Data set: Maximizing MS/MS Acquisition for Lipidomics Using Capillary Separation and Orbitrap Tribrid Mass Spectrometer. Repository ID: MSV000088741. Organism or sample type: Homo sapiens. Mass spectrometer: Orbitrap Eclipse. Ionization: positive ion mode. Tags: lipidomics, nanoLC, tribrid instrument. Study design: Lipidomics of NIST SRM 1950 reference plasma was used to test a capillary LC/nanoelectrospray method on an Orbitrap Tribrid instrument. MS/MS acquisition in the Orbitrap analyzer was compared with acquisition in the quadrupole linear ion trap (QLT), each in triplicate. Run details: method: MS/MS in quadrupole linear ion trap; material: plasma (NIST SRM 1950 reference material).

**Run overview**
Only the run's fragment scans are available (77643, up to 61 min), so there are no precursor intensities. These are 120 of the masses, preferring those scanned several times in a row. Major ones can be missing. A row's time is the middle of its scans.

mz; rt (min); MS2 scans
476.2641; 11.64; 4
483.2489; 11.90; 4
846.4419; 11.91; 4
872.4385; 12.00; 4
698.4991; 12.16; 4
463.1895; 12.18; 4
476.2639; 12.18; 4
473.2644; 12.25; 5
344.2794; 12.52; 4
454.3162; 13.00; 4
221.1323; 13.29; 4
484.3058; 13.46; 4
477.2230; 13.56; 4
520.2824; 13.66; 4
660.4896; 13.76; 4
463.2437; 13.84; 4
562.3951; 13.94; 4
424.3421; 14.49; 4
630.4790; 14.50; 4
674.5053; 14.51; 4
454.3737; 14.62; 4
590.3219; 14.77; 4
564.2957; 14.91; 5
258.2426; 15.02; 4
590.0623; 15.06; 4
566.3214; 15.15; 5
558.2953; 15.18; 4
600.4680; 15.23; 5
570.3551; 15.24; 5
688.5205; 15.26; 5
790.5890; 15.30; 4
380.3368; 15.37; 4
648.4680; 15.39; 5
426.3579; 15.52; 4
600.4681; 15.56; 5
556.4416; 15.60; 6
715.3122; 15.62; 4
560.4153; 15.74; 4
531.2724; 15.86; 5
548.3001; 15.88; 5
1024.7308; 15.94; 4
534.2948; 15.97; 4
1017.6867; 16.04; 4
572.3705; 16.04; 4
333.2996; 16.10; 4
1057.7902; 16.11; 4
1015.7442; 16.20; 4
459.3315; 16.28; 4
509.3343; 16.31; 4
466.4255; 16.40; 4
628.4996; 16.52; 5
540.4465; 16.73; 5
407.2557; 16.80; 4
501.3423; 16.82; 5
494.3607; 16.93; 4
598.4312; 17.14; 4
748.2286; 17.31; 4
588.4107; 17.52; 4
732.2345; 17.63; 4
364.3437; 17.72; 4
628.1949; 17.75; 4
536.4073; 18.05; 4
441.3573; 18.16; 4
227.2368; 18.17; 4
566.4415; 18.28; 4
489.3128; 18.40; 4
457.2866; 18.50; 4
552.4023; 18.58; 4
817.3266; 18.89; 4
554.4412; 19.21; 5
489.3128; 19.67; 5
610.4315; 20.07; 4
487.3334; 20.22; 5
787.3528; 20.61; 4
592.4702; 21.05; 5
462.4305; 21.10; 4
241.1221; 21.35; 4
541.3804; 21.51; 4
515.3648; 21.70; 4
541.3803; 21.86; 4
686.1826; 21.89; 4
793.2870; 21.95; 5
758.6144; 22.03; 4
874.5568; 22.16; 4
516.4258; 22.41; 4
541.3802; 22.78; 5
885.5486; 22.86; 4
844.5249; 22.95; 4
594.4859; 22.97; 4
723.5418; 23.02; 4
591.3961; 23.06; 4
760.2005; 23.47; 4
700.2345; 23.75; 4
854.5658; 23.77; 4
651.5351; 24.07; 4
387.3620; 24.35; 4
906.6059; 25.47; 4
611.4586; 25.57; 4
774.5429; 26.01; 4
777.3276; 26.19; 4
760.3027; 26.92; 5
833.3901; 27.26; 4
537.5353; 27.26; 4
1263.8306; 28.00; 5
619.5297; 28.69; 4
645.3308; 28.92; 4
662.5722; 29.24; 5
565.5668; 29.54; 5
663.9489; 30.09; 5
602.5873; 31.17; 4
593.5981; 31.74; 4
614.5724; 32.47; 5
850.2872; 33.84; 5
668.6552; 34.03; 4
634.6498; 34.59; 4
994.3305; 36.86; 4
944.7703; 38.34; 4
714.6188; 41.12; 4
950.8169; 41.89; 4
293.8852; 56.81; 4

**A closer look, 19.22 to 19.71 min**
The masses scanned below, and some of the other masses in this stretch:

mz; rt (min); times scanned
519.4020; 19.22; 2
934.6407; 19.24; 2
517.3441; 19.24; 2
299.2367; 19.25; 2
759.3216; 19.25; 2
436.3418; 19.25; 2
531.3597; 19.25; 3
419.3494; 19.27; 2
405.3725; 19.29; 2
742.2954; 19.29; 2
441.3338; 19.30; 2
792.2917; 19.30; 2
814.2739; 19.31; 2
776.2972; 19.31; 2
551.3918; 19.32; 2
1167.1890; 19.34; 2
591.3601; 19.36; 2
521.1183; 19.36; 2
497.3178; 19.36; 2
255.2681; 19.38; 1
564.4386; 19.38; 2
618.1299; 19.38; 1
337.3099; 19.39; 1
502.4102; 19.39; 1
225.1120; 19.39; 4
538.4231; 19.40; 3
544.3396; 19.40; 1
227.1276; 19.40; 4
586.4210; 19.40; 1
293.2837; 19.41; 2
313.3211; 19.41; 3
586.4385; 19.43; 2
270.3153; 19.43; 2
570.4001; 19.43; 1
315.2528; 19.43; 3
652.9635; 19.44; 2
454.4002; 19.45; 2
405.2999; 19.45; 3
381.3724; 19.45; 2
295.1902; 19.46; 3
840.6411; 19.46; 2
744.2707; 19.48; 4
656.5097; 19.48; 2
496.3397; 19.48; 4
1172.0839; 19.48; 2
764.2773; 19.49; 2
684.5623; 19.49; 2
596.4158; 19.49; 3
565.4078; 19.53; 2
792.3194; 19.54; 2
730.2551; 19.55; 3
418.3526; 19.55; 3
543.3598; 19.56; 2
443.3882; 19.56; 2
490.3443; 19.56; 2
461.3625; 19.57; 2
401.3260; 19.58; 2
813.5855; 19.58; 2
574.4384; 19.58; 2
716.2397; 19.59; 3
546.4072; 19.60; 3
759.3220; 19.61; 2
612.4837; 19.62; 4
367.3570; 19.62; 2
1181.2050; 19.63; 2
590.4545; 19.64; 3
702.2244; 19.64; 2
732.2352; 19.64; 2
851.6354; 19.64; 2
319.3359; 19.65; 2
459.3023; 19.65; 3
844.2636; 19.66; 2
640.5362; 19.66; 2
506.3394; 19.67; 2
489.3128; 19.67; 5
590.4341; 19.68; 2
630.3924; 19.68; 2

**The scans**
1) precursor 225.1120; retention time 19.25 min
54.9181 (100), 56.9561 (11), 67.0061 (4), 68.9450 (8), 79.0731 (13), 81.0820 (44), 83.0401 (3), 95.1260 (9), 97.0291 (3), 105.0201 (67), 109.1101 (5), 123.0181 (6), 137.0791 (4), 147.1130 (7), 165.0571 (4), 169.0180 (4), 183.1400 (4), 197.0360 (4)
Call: Ion formula C12H17O4+; adduct and structure open. This scan alone may not settle the call.

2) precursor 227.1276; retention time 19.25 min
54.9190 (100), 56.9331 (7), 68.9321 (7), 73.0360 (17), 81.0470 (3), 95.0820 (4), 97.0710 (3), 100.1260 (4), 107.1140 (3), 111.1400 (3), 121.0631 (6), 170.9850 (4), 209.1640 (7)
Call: Ion formula C12H19O4+; adduct and structure open. This scan alone may not settle the call. Some main peaks are unassigned, so the spectrum may be mixed.

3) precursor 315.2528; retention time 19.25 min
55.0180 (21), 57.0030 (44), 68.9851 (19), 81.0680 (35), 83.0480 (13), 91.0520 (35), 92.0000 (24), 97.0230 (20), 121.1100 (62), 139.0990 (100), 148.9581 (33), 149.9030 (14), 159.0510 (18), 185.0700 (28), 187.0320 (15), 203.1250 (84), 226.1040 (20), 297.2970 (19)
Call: Ion formula C18H35O4+; adduct and structure open. This scan alone may not settle the call. Some main peaks are unassigned, so the spectrum may be mixed.

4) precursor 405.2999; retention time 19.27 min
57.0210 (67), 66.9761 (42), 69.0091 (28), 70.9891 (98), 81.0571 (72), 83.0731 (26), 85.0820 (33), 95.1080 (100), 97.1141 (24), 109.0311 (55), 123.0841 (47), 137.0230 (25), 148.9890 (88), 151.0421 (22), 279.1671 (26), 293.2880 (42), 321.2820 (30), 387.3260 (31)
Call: Tentative composition C25H41O4+. This scan alone may not settle the call.

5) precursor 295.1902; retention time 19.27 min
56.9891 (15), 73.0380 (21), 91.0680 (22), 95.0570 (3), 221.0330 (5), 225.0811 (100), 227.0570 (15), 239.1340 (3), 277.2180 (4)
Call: Reads as siloxane background ion. This scan alone may not settle the call.

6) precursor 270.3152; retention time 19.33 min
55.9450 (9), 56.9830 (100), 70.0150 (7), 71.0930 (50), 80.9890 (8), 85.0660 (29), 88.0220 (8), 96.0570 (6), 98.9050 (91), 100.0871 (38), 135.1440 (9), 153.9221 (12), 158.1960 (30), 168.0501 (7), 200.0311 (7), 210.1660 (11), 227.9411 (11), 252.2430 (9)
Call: Tentative composition C18H40N+. Some main peaks are unassigned, so the spectrum may be mixed.

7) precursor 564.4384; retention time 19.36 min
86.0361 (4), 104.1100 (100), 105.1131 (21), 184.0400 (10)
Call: Ion formula C30H63NO6P+; adduct and structure open. This scan alone may not settle the call. Some main peaks are unassigned, so the spectrum may be mixed.

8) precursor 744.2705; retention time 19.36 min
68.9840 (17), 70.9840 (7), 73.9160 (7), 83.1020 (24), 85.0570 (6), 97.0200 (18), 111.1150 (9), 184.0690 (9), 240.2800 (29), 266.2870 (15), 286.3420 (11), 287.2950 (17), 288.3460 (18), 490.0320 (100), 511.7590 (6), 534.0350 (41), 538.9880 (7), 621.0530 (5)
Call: Tentative composition C33H46NO18+. This scan alone may not settle the call. Some main peaks are unassigned, so the spectrum may be mixed.

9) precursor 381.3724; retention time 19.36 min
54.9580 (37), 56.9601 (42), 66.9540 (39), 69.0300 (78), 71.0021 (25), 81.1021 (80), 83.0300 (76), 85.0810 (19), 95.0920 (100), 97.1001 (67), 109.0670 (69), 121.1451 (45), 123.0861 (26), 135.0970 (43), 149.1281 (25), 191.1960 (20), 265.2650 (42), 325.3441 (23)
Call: Ion formula C25H49O2+; adduct and structure open. This scan alone may not settle the call. Some main peaks are unassigned, so the spectrum may be mixed.

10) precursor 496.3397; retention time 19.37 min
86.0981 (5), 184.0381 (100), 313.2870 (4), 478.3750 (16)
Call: Tentative composition C24H51NO7P+. This scan alone may not settle the call.

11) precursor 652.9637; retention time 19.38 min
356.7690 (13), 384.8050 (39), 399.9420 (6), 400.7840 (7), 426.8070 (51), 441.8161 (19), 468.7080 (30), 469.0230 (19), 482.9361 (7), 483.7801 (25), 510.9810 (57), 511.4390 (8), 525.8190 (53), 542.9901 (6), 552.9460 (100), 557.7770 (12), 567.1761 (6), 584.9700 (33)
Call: Reads as inorganic or metal-containing ion.

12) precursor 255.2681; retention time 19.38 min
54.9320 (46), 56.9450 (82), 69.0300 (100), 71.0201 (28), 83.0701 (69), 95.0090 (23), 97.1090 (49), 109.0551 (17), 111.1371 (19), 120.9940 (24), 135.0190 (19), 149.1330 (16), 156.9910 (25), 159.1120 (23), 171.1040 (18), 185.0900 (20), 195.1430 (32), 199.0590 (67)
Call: Unknown.

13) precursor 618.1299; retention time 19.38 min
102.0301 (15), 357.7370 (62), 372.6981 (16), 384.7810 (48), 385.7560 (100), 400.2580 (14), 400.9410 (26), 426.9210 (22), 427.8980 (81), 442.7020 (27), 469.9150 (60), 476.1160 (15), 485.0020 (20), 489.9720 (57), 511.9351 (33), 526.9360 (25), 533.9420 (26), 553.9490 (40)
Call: Reads as inorganic or metal-containing ion.

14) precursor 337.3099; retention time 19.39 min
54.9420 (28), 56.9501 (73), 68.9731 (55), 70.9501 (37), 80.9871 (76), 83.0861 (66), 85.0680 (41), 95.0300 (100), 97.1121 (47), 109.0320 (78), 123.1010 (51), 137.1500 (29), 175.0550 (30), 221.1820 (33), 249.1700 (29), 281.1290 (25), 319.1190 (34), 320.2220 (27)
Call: Tentative composition C22H41O2+.

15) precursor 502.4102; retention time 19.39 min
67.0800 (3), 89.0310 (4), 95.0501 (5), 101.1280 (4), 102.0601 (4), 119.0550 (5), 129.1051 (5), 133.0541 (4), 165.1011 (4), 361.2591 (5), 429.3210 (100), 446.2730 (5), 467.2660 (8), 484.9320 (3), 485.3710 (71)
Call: Tentative formulas, best first: C28H56NO6+ 0.21.

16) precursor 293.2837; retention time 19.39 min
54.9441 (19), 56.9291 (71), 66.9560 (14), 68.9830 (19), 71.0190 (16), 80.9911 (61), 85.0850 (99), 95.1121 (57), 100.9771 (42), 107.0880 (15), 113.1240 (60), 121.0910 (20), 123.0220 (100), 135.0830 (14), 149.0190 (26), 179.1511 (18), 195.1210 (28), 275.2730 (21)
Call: Tentative composition C20H37O+.

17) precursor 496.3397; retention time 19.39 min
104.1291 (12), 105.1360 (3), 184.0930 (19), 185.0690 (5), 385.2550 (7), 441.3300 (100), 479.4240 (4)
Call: Tentative composition C24H51NO7P+. This scan alone may not settle the call.

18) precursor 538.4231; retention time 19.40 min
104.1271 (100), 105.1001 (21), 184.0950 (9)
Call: Tentative composition C28H61NO6P+. This scan alone may not settle the call. Some main peaks are unassigned, so the spectrum may be mixed.

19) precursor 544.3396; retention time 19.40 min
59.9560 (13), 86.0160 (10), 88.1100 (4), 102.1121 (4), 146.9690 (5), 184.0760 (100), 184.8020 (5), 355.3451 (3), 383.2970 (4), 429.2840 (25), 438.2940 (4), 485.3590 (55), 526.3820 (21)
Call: C28H51NO7P+; most likely C28H50NO7P as [M+H]+. No structure assigned.

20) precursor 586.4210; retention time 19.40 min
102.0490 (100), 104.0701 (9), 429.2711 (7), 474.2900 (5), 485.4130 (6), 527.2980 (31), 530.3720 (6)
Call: Ion formula C30H62NNaO6P+; adduct and structure open. This ion alone may not settle the call. Some main peaks are unassigned, so the spectrum may be mixed.

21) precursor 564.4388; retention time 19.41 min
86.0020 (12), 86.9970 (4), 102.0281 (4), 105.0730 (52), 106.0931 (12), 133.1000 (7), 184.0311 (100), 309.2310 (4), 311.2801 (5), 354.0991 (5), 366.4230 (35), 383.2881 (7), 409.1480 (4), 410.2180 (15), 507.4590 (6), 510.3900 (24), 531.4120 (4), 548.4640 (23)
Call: Ion formula C30H63NO6P+; adduct and structure open. This scan alone may not settle the call.

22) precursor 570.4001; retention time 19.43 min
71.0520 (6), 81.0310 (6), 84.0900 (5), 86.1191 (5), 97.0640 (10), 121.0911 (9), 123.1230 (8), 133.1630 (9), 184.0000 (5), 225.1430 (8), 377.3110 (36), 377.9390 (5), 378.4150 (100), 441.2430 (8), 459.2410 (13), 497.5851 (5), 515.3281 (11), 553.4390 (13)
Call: Ion formula C31H56NO8+; adduct and structure open. This scan alone may not settle the call. Some main peaks are unassigned, so the spectrum may be mixed.

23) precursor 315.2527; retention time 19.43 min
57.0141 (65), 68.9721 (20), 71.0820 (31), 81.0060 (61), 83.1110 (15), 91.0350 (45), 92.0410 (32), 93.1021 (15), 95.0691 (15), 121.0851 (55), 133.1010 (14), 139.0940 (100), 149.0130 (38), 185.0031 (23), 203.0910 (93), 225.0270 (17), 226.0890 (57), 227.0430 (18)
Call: Tentative composition C18H35O4+. Some main peaks are unassigned, so the spectrum may be mixed.

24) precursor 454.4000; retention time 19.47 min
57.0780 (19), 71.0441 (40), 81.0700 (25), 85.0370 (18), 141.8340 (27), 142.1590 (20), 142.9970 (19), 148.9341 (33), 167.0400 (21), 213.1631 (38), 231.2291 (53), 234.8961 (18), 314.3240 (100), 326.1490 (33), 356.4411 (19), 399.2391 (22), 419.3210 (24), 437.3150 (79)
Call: Unassigned.

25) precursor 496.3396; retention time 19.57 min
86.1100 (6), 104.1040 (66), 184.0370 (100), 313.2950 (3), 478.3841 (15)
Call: Ion formula C24H51NO7P+; adduct and structure open. Likely class: Glycerophospholipids. This scan alone may not settle the call.
Fragment ions:
184.0370: C4H11NO5P+

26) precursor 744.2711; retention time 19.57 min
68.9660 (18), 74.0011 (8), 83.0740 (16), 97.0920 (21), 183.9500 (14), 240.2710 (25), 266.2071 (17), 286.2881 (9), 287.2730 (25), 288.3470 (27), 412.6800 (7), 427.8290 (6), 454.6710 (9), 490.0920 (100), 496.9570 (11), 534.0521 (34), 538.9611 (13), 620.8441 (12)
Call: Tentative composition C33H46NO18+. This scan alone may not settle the call.

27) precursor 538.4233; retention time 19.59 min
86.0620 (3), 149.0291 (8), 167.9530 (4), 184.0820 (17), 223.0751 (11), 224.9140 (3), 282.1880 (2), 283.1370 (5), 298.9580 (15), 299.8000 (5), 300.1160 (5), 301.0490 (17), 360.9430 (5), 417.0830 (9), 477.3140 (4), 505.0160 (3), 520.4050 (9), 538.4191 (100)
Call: Tentative composition C28H61NO6P+. This scan alone may not settle the call.

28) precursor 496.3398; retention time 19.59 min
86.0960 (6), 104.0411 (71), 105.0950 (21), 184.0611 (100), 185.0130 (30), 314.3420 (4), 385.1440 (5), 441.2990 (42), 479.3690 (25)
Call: Tentative composition C24H51NO7P+. This scan alone may not settle the call. Some main peaks are unassigned, so the spectrum may be mixed.

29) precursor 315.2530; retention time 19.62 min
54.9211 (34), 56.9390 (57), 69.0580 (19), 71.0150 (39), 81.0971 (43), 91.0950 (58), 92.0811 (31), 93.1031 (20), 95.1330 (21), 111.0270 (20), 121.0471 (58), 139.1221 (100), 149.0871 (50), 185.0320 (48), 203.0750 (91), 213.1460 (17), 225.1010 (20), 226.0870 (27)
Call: Not annotated.

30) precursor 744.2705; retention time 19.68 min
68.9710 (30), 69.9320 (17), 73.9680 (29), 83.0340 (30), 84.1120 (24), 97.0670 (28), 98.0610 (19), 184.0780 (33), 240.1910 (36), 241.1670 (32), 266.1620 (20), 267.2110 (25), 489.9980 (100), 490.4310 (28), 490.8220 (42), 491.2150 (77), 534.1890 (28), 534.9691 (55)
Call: Tentative composition C33H46NO18+. This scan alone may not settle the call. Some main peaks are unassigned, so the spectrum may be mixed.

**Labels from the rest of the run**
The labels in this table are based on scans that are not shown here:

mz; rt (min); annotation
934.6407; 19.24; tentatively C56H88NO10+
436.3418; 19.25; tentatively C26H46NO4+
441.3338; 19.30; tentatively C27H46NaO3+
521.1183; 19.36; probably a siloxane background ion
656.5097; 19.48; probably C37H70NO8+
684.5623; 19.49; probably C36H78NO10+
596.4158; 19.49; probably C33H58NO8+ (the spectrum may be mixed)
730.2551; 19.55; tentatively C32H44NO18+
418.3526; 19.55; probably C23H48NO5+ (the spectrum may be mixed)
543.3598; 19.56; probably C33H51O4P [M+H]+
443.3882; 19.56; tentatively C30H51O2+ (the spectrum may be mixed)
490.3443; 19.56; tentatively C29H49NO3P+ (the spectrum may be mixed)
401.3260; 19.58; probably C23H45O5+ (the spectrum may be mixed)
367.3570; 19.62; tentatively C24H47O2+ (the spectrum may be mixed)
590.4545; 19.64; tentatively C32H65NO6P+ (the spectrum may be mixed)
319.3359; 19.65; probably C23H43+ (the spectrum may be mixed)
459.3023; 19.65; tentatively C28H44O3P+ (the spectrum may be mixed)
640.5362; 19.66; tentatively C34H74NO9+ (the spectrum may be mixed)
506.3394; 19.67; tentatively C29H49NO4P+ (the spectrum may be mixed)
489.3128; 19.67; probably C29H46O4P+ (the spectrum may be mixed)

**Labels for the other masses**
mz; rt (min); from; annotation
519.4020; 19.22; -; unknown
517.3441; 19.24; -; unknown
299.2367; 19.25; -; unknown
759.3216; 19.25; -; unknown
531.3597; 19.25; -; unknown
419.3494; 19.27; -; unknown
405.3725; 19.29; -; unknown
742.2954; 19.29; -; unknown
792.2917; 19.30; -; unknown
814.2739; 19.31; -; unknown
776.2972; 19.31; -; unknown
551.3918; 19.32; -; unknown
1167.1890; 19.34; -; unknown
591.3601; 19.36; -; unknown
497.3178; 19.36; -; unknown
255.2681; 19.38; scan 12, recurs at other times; unknown (perhaps background, or a peak's tail)
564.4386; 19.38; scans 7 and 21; probably C30H63NO6P+ (the spectrum may be mixed)
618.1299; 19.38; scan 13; probably an inorganic or metal-containing ion
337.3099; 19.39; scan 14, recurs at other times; tentatively C22H41O2+ (perhaps background, or a peak's tail)
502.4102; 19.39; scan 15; unknown
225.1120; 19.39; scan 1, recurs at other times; probably C12H17O4+ (perhaps background, or a peak's tail)
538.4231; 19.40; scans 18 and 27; tentatively C28H61NO6P+ (the spectrum may be mixed)
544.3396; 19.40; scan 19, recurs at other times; probably C28H50NO7P [M+H]+ (perhaps background, or a peak's tail)
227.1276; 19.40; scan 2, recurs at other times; probably C12H19O4+ (the spectrum may be mixed) (perhaps background, or a peak's tail)
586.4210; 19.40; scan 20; probably C30H62NNaO6P+ (the spectrum may be mixed)
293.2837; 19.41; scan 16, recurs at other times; tentatively C20H37O+ (perhaps background, or a peak's tail)
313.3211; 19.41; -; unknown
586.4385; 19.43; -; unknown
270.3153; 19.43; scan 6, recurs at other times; tentatively C18H40N+ (the spectrum may be mixed) (perhaps background, or a peak's tail)
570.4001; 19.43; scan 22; probably C31H56NO8+ (the spectrum may be mixed)
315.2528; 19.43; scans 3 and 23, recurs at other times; probably C18H35O4+ (the spectrum may be mixed) (perhaps background, or a peak's tail)
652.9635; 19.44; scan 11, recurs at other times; probably an inorganic or metal-containing ion (perhaps background, or a peak's tail)
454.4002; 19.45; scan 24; unknown
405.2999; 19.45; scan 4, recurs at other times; tentatively C25H41O4+ (perhaps background, or a peak's tail)
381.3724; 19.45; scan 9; probably C25H49O2+ (the spectrum may be mixed)
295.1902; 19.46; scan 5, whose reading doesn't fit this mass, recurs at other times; unknown (perhaps background, or a peak's tail)
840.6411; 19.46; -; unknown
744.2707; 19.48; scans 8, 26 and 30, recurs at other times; tentatively C33H46NO18+ (the spectrum may be mixed) (perhaps background, or a peak's tail)
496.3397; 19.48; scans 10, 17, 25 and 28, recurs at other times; tentatively C24H51NO7P+ (perhaps background, or a peak's tail)
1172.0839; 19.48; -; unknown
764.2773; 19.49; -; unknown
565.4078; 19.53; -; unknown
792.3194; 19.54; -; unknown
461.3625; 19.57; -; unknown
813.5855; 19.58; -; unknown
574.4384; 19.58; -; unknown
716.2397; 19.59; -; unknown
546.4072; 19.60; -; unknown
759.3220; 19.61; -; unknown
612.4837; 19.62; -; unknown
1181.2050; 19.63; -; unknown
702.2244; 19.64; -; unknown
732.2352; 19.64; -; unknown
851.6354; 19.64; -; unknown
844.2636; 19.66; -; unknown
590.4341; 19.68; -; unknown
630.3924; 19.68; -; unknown